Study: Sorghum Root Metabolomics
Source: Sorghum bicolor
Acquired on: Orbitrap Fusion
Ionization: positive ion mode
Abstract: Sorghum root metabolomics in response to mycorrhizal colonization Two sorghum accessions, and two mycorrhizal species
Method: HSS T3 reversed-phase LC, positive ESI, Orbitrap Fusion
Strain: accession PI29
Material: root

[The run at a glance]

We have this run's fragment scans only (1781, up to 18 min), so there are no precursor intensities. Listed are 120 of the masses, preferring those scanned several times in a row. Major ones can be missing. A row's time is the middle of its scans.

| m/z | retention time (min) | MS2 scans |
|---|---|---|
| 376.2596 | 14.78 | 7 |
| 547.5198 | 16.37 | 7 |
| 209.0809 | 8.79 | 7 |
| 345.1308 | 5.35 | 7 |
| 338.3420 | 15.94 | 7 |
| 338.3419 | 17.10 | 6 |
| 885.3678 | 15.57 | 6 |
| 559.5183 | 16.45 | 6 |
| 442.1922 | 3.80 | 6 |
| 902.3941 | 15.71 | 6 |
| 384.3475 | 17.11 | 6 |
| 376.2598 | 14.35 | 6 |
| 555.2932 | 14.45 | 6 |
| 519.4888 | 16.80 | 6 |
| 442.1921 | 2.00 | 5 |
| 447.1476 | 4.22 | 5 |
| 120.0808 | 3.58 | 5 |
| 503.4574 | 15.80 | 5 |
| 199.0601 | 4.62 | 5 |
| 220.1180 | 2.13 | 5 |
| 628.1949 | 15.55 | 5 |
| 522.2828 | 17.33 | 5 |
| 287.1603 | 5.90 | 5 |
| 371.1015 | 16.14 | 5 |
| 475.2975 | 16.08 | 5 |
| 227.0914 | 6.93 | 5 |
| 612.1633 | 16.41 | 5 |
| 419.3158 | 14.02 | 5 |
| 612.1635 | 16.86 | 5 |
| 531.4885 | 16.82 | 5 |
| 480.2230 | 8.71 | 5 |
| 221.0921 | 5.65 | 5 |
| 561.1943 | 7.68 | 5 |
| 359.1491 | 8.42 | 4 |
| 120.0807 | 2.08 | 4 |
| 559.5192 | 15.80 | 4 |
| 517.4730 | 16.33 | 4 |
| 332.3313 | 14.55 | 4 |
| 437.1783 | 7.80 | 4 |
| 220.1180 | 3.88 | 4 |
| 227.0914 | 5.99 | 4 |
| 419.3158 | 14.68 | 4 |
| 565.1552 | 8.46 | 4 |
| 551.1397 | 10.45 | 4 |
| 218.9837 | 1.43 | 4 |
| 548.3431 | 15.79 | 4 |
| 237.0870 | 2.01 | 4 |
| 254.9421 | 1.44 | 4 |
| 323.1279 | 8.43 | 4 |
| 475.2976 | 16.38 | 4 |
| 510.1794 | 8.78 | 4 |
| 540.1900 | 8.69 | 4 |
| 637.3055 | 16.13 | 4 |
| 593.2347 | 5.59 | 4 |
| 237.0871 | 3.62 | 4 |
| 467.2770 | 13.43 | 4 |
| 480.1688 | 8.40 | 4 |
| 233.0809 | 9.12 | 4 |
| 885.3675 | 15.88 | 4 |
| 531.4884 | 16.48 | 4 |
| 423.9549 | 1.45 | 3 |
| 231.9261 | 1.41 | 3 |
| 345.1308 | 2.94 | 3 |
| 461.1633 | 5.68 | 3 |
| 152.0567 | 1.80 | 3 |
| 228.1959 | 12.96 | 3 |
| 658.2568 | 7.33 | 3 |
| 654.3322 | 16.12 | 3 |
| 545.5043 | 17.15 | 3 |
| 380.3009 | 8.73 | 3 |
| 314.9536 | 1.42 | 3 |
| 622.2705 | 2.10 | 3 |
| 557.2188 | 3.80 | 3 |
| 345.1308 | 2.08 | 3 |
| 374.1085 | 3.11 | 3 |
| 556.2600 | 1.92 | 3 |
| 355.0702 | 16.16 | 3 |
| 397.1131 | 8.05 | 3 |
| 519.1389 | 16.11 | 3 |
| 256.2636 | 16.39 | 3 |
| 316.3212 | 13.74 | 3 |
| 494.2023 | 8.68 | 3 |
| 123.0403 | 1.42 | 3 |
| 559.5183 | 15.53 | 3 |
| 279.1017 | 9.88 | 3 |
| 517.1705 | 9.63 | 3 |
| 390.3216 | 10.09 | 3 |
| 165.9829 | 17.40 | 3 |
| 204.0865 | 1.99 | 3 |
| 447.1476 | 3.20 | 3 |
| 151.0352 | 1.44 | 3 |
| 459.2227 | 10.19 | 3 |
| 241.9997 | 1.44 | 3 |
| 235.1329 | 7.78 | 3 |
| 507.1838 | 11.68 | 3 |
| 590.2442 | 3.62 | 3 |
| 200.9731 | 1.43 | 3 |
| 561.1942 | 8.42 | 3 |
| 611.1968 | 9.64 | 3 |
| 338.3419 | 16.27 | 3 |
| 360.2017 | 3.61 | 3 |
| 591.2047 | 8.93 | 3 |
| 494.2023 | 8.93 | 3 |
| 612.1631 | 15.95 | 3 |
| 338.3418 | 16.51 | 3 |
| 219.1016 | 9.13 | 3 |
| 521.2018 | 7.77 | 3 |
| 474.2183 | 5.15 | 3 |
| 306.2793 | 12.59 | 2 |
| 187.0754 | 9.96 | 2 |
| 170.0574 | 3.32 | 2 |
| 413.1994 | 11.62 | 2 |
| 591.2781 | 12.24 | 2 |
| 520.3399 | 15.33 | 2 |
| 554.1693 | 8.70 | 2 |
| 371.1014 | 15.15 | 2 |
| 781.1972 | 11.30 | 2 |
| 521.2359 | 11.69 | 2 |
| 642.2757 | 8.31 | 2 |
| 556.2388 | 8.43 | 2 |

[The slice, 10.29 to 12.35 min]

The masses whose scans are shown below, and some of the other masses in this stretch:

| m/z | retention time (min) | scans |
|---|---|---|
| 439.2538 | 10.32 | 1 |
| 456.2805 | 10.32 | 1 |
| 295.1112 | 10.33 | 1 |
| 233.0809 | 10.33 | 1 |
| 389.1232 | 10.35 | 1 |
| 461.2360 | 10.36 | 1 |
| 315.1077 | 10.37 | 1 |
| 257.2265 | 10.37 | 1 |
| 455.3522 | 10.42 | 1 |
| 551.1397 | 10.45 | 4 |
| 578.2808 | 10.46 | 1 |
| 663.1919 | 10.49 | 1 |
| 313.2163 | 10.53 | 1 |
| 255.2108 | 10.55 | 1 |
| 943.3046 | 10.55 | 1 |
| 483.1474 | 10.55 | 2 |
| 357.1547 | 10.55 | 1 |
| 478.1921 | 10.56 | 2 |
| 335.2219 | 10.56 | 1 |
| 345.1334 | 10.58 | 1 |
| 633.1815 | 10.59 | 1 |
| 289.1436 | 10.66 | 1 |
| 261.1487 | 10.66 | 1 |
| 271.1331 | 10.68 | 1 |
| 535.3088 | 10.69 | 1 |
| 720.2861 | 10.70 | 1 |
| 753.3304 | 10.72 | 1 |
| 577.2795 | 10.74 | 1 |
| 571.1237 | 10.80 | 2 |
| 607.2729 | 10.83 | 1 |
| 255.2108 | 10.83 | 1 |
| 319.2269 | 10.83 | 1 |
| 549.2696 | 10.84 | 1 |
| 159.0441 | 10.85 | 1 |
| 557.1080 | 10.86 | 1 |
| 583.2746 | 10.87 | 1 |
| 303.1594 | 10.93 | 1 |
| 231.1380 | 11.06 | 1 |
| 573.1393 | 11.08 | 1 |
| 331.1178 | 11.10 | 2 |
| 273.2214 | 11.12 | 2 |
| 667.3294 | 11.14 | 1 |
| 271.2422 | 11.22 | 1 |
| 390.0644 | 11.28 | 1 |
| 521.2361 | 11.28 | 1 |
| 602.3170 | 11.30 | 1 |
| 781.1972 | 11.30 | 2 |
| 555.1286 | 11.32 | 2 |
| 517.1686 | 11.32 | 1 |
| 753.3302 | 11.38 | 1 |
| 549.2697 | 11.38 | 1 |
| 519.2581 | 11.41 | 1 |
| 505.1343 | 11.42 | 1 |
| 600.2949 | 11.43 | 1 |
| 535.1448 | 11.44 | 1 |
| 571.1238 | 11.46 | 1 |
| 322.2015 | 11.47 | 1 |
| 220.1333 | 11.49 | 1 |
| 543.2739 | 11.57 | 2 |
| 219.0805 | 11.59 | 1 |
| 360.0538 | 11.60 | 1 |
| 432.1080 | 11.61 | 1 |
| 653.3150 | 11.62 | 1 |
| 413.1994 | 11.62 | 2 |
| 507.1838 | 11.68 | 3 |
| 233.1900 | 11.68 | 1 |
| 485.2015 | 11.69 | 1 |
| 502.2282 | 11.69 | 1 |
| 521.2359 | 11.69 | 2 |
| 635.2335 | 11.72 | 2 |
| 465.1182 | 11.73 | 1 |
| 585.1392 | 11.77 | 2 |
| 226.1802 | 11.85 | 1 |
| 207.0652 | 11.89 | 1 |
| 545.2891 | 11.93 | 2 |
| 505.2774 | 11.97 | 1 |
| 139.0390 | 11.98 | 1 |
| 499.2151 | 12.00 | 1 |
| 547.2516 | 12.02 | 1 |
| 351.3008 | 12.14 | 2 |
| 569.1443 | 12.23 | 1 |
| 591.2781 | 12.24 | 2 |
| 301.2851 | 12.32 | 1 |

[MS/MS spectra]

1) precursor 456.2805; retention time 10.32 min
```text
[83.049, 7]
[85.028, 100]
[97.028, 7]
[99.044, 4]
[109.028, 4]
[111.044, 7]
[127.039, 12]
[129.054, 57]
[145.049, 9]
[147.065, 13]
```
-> Tentatively CCCCCCCCOC1OC(COC2OC(C)C(O)C(O)C2O)C(O)C(O)C1O or a related isomer (C20H38O10, [M+NH4]+). (p = 0.51). Likely class: Fatty Acyls.
Annotated peaks:
83.049 C5H7O+
85.028 C4H5O2+
97.028 C5H5O2+
109.028 C6H5O2+
111.044 C6H7O2+
127.039 C6H7O3+
129.054 C6H9O3+
145.049 C6H9O4+
147.065 C6H11O4+
Chance of each structure for C20H38O10 [M+NH4]+:
CCCCCCCCOC1OC(COC2OC(C)C(O)C(O)C2O)C(O)C(O)C1O: 0.17
CCCCCCCCOC1OC(CO)C(O)C(O)C1OC1OC(C)C(O)C(O)C1O: 0.05
CCCCCCCCOC1OC(CO)C(OC2OC(C)C(O)C(O)C2O)C(O)C1O: 0.05
CCCCCCCCOC1OC(CO)C(O)C(OC2OC(C)C(O)C(O)C2O)C1O: 0.04
none of these: 0.69

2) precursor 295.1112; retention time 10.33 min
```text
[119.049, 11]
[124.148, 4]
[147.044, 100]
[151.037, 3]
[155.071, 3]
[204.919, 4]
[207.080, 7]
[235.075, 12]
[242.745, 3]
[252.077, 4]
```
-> Ranked ion formulas (unconfirmed): C14H19N2O3S+ 0.19.

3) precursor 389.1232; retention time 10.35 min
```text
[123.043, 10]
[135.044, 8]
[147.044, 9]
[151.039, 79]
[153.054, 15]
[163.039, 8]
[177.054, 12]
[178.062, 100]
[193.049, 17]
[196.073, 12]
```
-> C20H21O8+; most likely C20H20O8 as [M+H]+. No structure assigned. (p = 0.85).
Annotated peaks:
123.043 C7H7O2+
135.044 C8H7O2+
147.044 C9H7O2+
151.039 C8H7O3+
153.054 C8H9O3+
163.039 C9H7O3+
177.054 C10H9O3+
178.062 C10H10O3+•
193.049 C10H9O4+
196.073 C10H12O4+•
Chance of each structure for C20H20O8 [M+H]+:
COc1cc(C2Oc3cc(C=CC=O)cc(OC)c3OC2CO)cc(O)c1O: 0.14
none of these: 0.86

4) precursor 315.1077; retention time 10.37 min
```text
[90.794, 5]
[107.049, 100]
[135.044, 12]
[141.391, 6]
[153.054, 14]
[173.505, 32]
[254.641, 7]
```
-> C14H19O8+; most likely C14H18O8 as [M+H]+. No structure assigned. (p = 0.72).
Annotated peaks:
107.049 C7H7O+
135.044 C8H7O2+
153.054 C8H9O3+

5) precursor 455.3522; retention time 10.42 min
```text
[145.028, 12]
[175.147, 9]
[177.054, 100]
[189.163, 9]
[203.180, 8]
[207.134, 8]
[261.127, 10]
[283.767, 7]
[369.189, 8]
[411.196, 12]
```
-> C30H47O3+; most likely C30H46O3 as [M+H]+. No structure assigned. (p = 0.80).
Annotated peaks:
145.028 C9H5O2+
175.147 C13H19+
177.054 C10H9O3+
189.163 C14H21+

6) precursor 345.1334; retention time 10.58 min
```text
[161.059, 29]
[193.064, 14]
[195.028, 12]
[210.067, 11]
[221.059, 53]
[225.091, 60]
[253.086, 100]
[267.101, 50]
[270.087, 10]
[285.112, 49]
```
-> Composition C19H21O6+; not identified further. (p = 1.00).
Annotated peaks:
161.059 C10H9O2+
193.064 C14H9O+
195.028 C9H7O5+
210.067 C14H10O2+•
225.091 C15H13O2+
253.086 C16H13O3+ (C3H8O3 lost)
267.101 C17H15O3+ (C2H6O3 lost)
270.087 C16H14O4+•
285.112 C17H17O4+ (C2H4O2 lost)

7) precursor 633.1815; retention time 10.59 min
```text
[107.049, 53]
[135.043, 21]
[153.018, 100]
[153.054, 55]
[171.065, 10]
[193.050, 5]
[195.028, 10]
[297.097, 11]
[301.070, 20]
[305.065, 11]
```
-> Composition C30H33O15+; not identified further. (p = 0.96).
Annotated peaks:
107.049 C7H7O+
135.043 C8H7O2+
153.018 C7H5O4+
153.054 C8H9O3+
171.065 C8H11O4+
193.050 C10H9O4+
195.028 C9H7O5+
301.070 C16H13O6+
305.065 C15H13O7+

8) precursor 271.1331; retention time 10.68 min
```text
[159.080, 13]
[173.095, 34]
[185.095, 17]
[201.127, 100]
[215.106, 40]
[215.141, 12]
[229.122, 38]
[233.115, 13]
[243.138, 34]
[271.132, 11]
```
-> Composition C17H19O3+; not identified further. (p = 0.99).
Annotated peaks:
159.080 C11H11O+
173.095 C12H13O+ (C5H6O2 lost)
185.095 C13H13O+ (C4H6O2 lost)
201.127 C14H17O+ (C3H2O2 lost)
215.106 C14H15O2+ (C3H4O lost)
215.141 C15H19O+ (C2O2 lost)
229.122 C15H17O2+ (C2H2O lost)
233.115 C14H17O3+ (C3H2 lost)
271.132 C17H19O3+ (precursor)

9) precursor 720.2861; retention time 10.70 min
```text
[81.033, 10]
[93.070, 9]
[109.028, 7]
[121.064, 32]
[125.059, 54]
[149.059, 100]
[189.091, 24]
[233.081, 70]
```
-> Tentative composition C33H47NNaO15+. This ion alone may not settle the call. (p = 0.56).
Annotated peaks:
81.033 C5H5O+
93.070 C7H9+
109.028 C6H5O2+
121.064 C8H9O+
125.059 C7H9O2+
149.059 C9H9O2+
189.091 C12H13O2+
233.081 C13H13O4+

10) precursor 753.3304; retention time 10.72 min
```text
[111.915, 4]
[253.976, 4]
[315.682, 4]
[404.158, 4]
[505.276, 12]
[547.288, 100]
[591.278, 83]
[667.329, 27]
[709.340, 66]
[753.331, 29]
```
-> C35H54NaO16+; most likely C35H54O16 as [M+Na]+. No structure assigned. (p = 0.80).
Annotated peaks:
505.276 C26H42NaO8+
547.288 C30H43O9+
591.278 C31H43O11+
753.331 C35H54NaO16+ (precursor)

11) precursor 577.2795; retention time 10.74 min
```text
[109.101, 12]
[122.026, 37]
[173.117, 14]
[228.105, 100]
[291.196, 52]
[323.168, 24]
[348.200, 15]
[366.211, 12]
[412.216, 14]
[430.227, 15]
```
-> By mass alone: 173.117 C9H17O3+, 109.101 C8H13+.

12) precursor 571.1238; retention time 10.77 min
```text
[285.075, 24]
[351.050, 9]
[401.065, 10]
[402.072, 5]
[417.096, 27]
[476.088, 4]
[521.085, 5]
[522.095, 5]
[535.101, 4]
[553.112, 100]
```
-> C31H23O11+; most likely C31H22O11 as [M+H]+. No structure assigned. (p = 0.87).
Annotated peaks:
285.075 C16H13O5+
351.050 C19H11O7+
417.096 C24H17O7+
521.085 C30H17O9+
553.112 C31H21O10+ (H2O lost)

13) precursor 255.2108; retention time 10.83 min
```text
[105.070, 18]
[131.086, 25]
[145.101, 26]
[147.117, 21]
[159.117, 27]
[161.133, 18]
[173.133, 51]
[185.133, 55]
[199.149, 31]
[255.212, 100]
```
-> By mass alone: 105.070 C8H9+.

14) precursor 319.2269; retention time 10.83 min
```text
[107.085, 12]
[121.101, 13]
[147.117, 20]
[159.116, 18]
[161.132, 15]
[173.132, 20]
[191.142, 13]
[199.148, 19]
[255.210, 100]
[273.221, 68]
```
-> C20H31O3+; most likely C20H30O3 as [M+H]+. No structure assigned. (p = 0.76).
Annotated peaks:
107.085 C8H11+
121.101 C9H13+
147.117 C11H15+
159.116 C12H15+
161.132 C12H17+
173.132 C13H17+
191.142 C13H19O+
199.148 C15H19+
255.210 C19H27+ (CH2O2 + H2O lost)
273.221 C19H29O+ (CH2O2 lost)
Chance of each structure for C20H30O3 [M+H]+:
Isosteviol, CC12CCC3C(CCC4C(C)(C(=O)O)CCCC34C)(CC1=O)C2: 0.12
Steviol, C=C1CC23CCC4C(C)(C(=O)O)CCCC4(C)C2CCC1(O)C3: 0.04
none of these: 0.84

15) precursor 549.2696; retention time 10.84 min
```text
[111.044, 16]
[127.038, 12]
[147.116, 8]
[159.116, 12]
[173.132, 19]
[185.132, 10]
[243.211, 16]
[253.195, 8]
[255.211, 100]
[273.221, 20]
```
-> Tentative composition C29H41O10+. (p = 0.80).
Annotated peaks:
111.044 C6H7O2+
127.038 C6H7O3+
147.116 C11H15+
159.116 C12H15+
173.132 C13H17+
185.132 C14H17+
243.211 C18H27+
253.195 C19H25+
255.211 C19H27+
273.221 C19H29O+

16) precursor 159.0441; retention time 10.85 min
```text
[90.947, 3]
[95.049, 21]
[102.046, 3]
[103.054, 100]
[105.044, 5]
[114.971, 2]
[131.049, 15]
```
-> Composition C10H7O2+; not identified further. (p = 1.00).
Annotated peaks:
103.054 C8H7+ (C2O2 lost)
131.049 C9H7O+ (CO lost)

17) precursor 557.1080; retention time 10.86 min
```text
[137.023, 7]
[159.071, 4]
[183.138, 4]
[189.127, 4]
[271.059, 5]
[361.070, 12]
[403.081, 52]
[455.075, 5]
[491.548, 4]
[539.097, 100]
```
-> C30H21O11+; most likely C30H20O11 as [M+H]+. No structure assigned.

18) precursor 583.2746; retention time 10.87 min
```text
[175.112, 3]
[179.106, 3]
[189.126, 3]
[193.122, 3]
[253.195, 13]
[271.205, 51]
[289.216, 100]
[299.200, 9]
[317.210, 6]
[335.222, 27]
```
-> C29H43O12+; most likely C29H42O12 as [M+H]+. No structure assigned. (p = 0.86).
Annotated peaks:
253.195 C19H25+
271.205 C19H27O+
289.216 C19H29O2+
299.200 C20H27O2+
317.210 C20H29O3+

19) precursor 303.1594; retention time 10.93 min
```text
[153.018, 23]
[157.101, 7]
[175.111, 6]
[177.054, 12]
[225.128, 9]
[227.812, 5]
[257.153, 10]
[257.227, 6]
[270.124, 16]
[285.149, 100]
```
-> Composition C18H23O4+; not identified further.

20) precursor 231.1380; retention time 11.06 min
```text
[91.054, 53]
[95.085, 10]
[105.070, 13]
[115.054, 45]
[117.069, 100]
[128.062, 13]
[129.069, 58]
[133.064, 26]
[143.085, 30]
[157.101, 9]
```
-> Composition C15H19O2+; not identified further. (p = 1.00).
Annotated peaks:
91.054 C7H7+
95.085 C7H11+
105.070 C8H9+
115.054 C9H7+
117.069 C9H9+
128.062 C10H8+•
129.069 C10H9+
133.064 C9H9O+ (C6H10O lost)
143.085 C11H11+ (C4H8O2 lost)
157.101 C12H13+ (C3H6O2 lost)

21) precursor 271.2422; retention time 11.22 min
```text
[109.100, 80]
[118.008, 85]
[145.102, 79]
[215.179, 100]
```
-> Composition C20H31+; not identified further. (p = 0.91).
Annotated peaks:
109.100 C8H13+
215.179 C16H23+ (C4H8 lost)

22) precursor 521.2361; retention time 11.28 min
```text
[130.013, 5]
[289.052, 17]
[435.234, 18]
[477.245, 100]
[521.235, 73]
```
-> C25H38NaO10+; most likely C25H38O10 as [M+Na]+. No structure assigned. (p = 0.98).
Annotated peaks:
289.052 C9H14NaO9+
435.234 C22H36NaO7+ (C3H2O3 lost)
477.245 C24H38NaO8+ (CO2 lost)
521.235 C25H38NaO10+ (precursor)

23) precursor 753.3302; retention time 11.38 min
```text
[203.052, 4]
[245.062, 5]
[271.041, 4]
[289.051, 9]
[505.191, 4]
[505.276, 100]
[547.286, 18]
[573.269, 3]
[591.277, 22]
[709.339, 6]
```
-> C35H54NaO16+; most likely C35H54O16 as [M+Na]+. No structure assigned. (p = 0.93).
Annotated peaks:
245.062 C8H14NaO7+
289.051 C9H14NaO9+
505.276 C26H42NaO8+
709.339 C34H54NaO14+ (CO2 lost)

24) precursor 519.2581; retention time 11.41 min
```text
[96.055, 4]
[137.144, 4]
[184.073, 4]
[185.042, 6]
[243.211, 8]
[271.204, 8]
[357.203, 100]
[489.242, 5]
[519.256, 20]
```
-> Tentative composition C28H39O9+. This scan alone may not settle the call.

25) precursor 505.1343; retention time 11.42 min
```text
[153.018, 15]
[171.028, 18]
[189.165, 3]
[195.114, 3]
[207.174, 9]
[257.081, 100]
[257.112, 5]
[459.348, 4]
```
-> C24H25O12+; most likely C24H24O12 as [M+H]+. No structure assigned. (p = 0.97). Likely class: Flavonoids.
Annotated peaks:
153.018 C7H5O4+
171.028 C7H7O5+
257.081 C15H13O4+
Chance of each structure for C24H24O12 [M+H]+:
O=C(O)CC(=O)OCC1OC(Oc2cc(O)c3c(c2)OC(c2ccccc2)CC3=O)C(O)C(O)C1O (in silico): 0.21
none of these: 0.79

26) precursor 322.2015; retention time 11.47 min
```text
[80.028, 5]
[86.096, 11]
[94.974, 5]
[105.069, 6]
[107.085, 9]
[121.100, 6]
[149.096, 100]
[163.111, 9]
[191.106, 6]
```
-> Composition C18H28NO4+; not identified further. (p = 1.00). Likely class: Carboxylic acids and derivatives.
Annotated peaks:
86.096 C5H12N+
105.069 C8H9+
107.085 C8H11+
121.100 C9H13+
149.096 C10H13O+
163.111 C11H15O+
191.106 C12H15O2+

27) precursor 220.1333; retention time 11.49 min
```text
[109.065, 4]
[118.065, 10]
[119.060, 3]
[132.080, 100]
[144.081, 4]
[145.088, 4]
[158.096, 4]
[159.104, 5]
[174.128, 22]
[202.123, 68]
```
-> C13H18NO2+; most likely C13H17NO2 as [M+H]+. No structure assigned. (p = 0.99).
Annotated peaks:
118.065 C8H8N+
132.080 C9H10N+ (C4H8O2 lost)
144.081 C10H10N+ (C3H8O2 lost)
174.128 C12H16N+ (CH2O2 lost)
202.123 C13H16NO+ (H2O lost)

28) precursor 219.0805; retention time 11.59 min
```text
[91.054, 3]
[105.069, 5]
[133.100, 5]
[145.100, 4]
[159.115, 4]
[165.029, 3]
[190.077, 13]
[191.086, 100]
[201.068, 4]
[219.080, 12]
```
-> Composition C16H11O+; not identified further. (p = 1.00).
Annotated peaks:
190.077 C15H10+•
191.086 C15H11+ (CO lost)
201.068 C16H9+ (H2O lost)
219.080 C16H11O+ (precursor)

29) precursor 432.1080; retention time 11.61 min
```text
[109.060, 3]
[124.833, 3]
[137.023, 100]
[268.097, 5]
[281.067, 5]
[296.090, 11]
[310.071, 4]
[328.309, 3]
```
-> Ranked ion formulas (unconfirmed): C16H22N3O9S+ 0.09.

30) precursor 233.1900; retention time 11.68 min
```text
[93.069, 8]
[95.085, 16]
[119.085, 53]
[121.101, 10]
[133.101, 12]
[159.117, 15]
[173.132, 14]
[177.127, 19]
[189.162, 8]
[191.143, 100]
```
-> Composition C16H25O+; not identified further. (p = 1.00).
Annotated peaks:
93.069 C7H9+
95.085 C7H11+
119.085 C9H11+
121.101 C9H13+
133.101 C10H13+
159.117 C12H15+ (C4H10O lost)
173.132 C13H17+ (C3H8O lost)
177.127 C12H17O+ (C4H8 lost)
189.162 C14H21+ (C2H4O lost)
191.143 C13H19O+ (C3H6 lost)

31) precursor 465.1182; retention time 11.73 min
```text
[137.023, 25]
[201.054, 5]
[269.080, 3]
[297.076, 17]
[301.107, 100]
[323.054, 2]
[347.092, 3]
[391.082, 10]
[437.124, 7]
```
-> Ranked ion formulas (unconfirmed): C20H26NaO9S+ 0.12.

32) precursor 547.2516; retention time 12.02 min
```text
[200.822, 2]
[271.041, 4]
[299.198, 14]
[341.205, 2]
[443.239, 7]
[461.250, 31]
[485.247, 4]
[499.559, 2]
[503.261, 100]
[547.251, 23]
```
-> C27H40NaO10+; most likely C27H40O10 as [M+Na]+. No structure assigned. (p = 0.98).
Annotated peaks:
299.198 C18H28NaO2+
443.239 C24H36NaO6+
461.250 C24H38NaO7+ (C3H2O3 lost)
503.261 C26H40NaO8+ (CO2 lost)
547.251 C27H40NaO10+ (precursor)

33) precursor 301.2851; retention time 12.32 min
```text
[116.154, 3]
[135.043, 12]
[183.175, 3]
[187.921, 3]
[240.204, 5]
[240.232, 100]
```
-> Composition C17H37N2O2+; not identified further. (p = 0.97).
Annotated peaks:
240.232 C15H30NO+ (C2H7NO lost)
Chance of each structure for C17H36N2O2 [M+H]+:
lauramidopropyl dimethylamine oxide, CCCCCCCCCCCC(=O)NCCC[N+](C)(C)[O-]: 0.22
none of these: 0.78

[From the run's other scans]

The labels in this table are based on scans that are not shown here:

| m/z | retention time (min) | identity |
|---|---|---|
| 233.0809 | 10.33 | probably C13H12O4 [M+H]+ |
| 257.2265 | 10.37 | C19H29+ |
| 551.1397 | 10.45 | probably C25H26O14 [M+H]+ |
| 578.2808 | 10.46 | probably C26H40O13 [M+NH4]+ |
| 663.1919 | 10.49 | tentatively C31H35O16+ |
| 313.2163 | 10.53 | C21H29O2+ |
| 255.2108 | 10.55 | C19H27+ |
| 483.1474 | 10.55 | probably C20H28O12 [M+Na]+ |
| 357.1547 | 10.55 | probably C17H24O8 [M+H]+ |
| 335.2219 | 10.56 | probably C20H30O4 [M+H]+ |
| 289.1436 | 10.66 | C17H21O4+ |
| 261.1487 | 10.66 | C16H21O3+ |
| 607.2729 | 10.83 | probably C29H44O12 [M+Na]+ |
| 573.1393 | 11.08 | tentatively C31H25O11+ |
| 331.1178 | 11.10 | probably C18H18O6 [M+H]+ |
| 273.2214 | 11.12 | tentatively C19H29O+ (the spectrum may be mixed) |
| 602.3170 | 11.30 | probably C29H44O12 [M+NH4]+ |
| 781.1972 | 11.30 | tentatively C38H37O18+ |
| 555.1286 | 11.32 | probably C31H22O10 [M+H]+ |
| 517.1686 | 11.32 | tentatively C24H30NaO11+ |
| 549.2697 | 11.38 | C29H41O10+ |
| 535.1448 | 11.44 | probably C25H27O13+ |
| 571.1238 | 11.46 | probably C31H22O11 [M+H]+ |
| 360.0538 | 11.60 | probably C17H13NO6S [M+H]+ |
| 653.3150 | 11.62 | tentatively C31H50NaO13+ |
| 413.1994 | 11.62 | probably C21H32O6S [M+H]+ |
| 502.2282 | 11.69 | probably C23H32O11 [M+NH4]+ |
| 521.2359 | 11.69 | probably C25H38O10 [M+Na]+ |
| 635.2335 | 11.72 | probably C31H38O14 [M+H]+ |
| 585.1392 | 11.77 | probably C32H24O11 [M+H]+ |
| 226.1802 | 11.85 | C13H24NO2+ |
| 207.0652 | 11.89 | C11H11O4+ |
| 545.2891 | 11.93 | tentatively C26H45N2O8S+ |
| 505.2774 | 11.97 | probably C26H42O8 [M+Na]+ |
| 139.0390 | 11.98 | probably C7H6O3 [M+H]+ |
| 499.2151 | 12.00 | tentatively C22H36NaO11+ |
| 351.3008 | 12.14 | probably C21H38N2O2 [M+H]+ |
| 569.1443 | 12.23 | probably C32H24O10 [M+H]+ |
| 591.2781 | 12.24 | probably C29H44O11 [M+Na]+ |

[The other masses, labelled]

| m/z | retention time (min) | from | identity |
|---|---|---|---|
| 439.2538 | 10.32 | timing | probably [M+H]+ of the molecule that gives 456.2805 (C20H38O10) |
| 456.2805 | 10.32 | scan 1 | tentatively CCCCCCCCOC1OC(COC2OC(C)C(O)C(O)C2O)C(O)C(O)C1O or an isomer, C20H38O10 [M+NH4]+ |
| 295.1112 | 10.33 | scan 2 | not assigned |
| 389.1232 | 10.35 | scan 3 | probably C20H20O8 [M+H]+ |
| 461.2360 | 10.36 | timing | probably [M+Na]+ of the molecule that gives 456.2805 (C20H38O10) |
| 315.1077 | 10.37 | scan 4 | probably C14H18O8 [M+H]+ |
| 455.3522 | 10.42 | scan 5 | probably C30H46O3 [M+H]+ |
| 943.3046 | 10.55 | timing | probably [2M+Na]+ of the molecule that gives 483.1474 (C20H28O12) |
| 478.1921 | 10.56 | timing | probably [M+NH4]+ of the molecule that gives 483.1474 (C20H28O12) |
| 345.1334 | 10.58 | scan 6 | C19H21O6+ |
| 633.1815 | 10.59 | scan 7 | C30H33O15+ |
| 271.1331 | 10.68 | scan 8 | C17H19O3+ |
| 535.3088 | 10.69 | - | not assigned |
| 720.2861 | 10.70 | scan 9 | tentatively C33H47NNaO15+ |
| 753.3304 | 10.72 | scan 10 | probably C35H54O16 [M+Na]+ |
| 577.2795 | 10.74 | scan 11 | not assigned |
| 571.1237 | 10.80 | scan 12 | probably C31H22O11 [M+H]+ |
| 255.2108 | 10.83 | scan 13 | not assigned |
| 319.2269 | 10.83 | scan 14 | probably C20H30O3 [M+H]+ |
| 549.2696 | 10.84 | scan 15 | tentatively C29H41O10+ |
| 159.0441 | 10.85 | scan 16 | C10H7O2+ |
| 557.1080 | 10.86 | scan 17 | probably C30H20O11 [M+H]+ |
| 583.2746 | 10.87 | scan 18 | probably C29H42O12 [M+H]+ |
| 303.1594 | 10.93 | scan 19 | probably C18H23O4+ |
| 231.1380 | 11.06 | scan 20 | C15H19O2+ |
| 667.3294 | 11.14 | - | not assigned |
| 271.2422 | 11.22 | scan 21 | C20H31+ |
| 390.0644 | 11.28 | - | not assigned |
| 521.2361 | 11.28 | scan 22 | probably C25H38O10 [M+Na]+ |
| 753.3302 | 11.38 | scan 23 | probably C35H54O16 [M+Na]+ |
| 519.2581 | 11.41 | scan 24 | tentatively C28H39O9+ |
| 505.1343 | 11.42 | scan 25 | probably C24H24O12 [M+H]+ |
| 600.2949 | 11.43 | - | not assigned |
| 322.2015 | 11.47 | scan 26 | C18H28NO4+ |
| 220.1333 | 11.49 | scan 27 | probably C13H17NO2 [M+H]+ |
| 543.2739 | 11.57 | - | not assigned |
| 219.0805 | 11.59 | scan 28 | C16H11O+ |
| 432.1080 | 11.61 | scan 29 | not assigned |
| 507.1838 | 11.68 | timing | probably [M+Na]+ of the molecule that gives 502.2282 (C23H32O11) |
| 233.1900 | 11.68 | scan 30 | C16H25O+ |
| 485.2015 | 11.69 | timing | probably [M+H]+ of the molecule that gives 502.2282 (C23H32O11) |
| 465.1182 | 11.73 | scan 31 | not assigned |
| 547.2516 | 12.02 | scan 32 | probably C27H40O10 [M+Na]+ |
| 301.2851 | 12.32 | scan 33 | C17H37N2O2+ |

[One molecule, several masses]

- At 10.32 min, 3 masses probably come from one molecule, tentatively CCCCCCCCOC1OC(COC2OC(C)C(O)C(O)C2O)C(O)C(O)C1O or an isomer (C20H38O10): 456.2805 [M+NH4]+, 439.2538 [M+H]+ and 461.2360 [M+Na]+.
- At 10.55 min, 3 masses probably come from one molecule, C20H28O12: 483.1474 [M+Na]+, 478.1921 [M+NH4]+ and 943.3046 [2M+Na]+.
- At 11.69 min, 3 masses probably come from one molecule, C23H32O11: 502.2282 [M+NH4]+, 485.2015 [M+H]+ and 507.1838 [M+Na]+.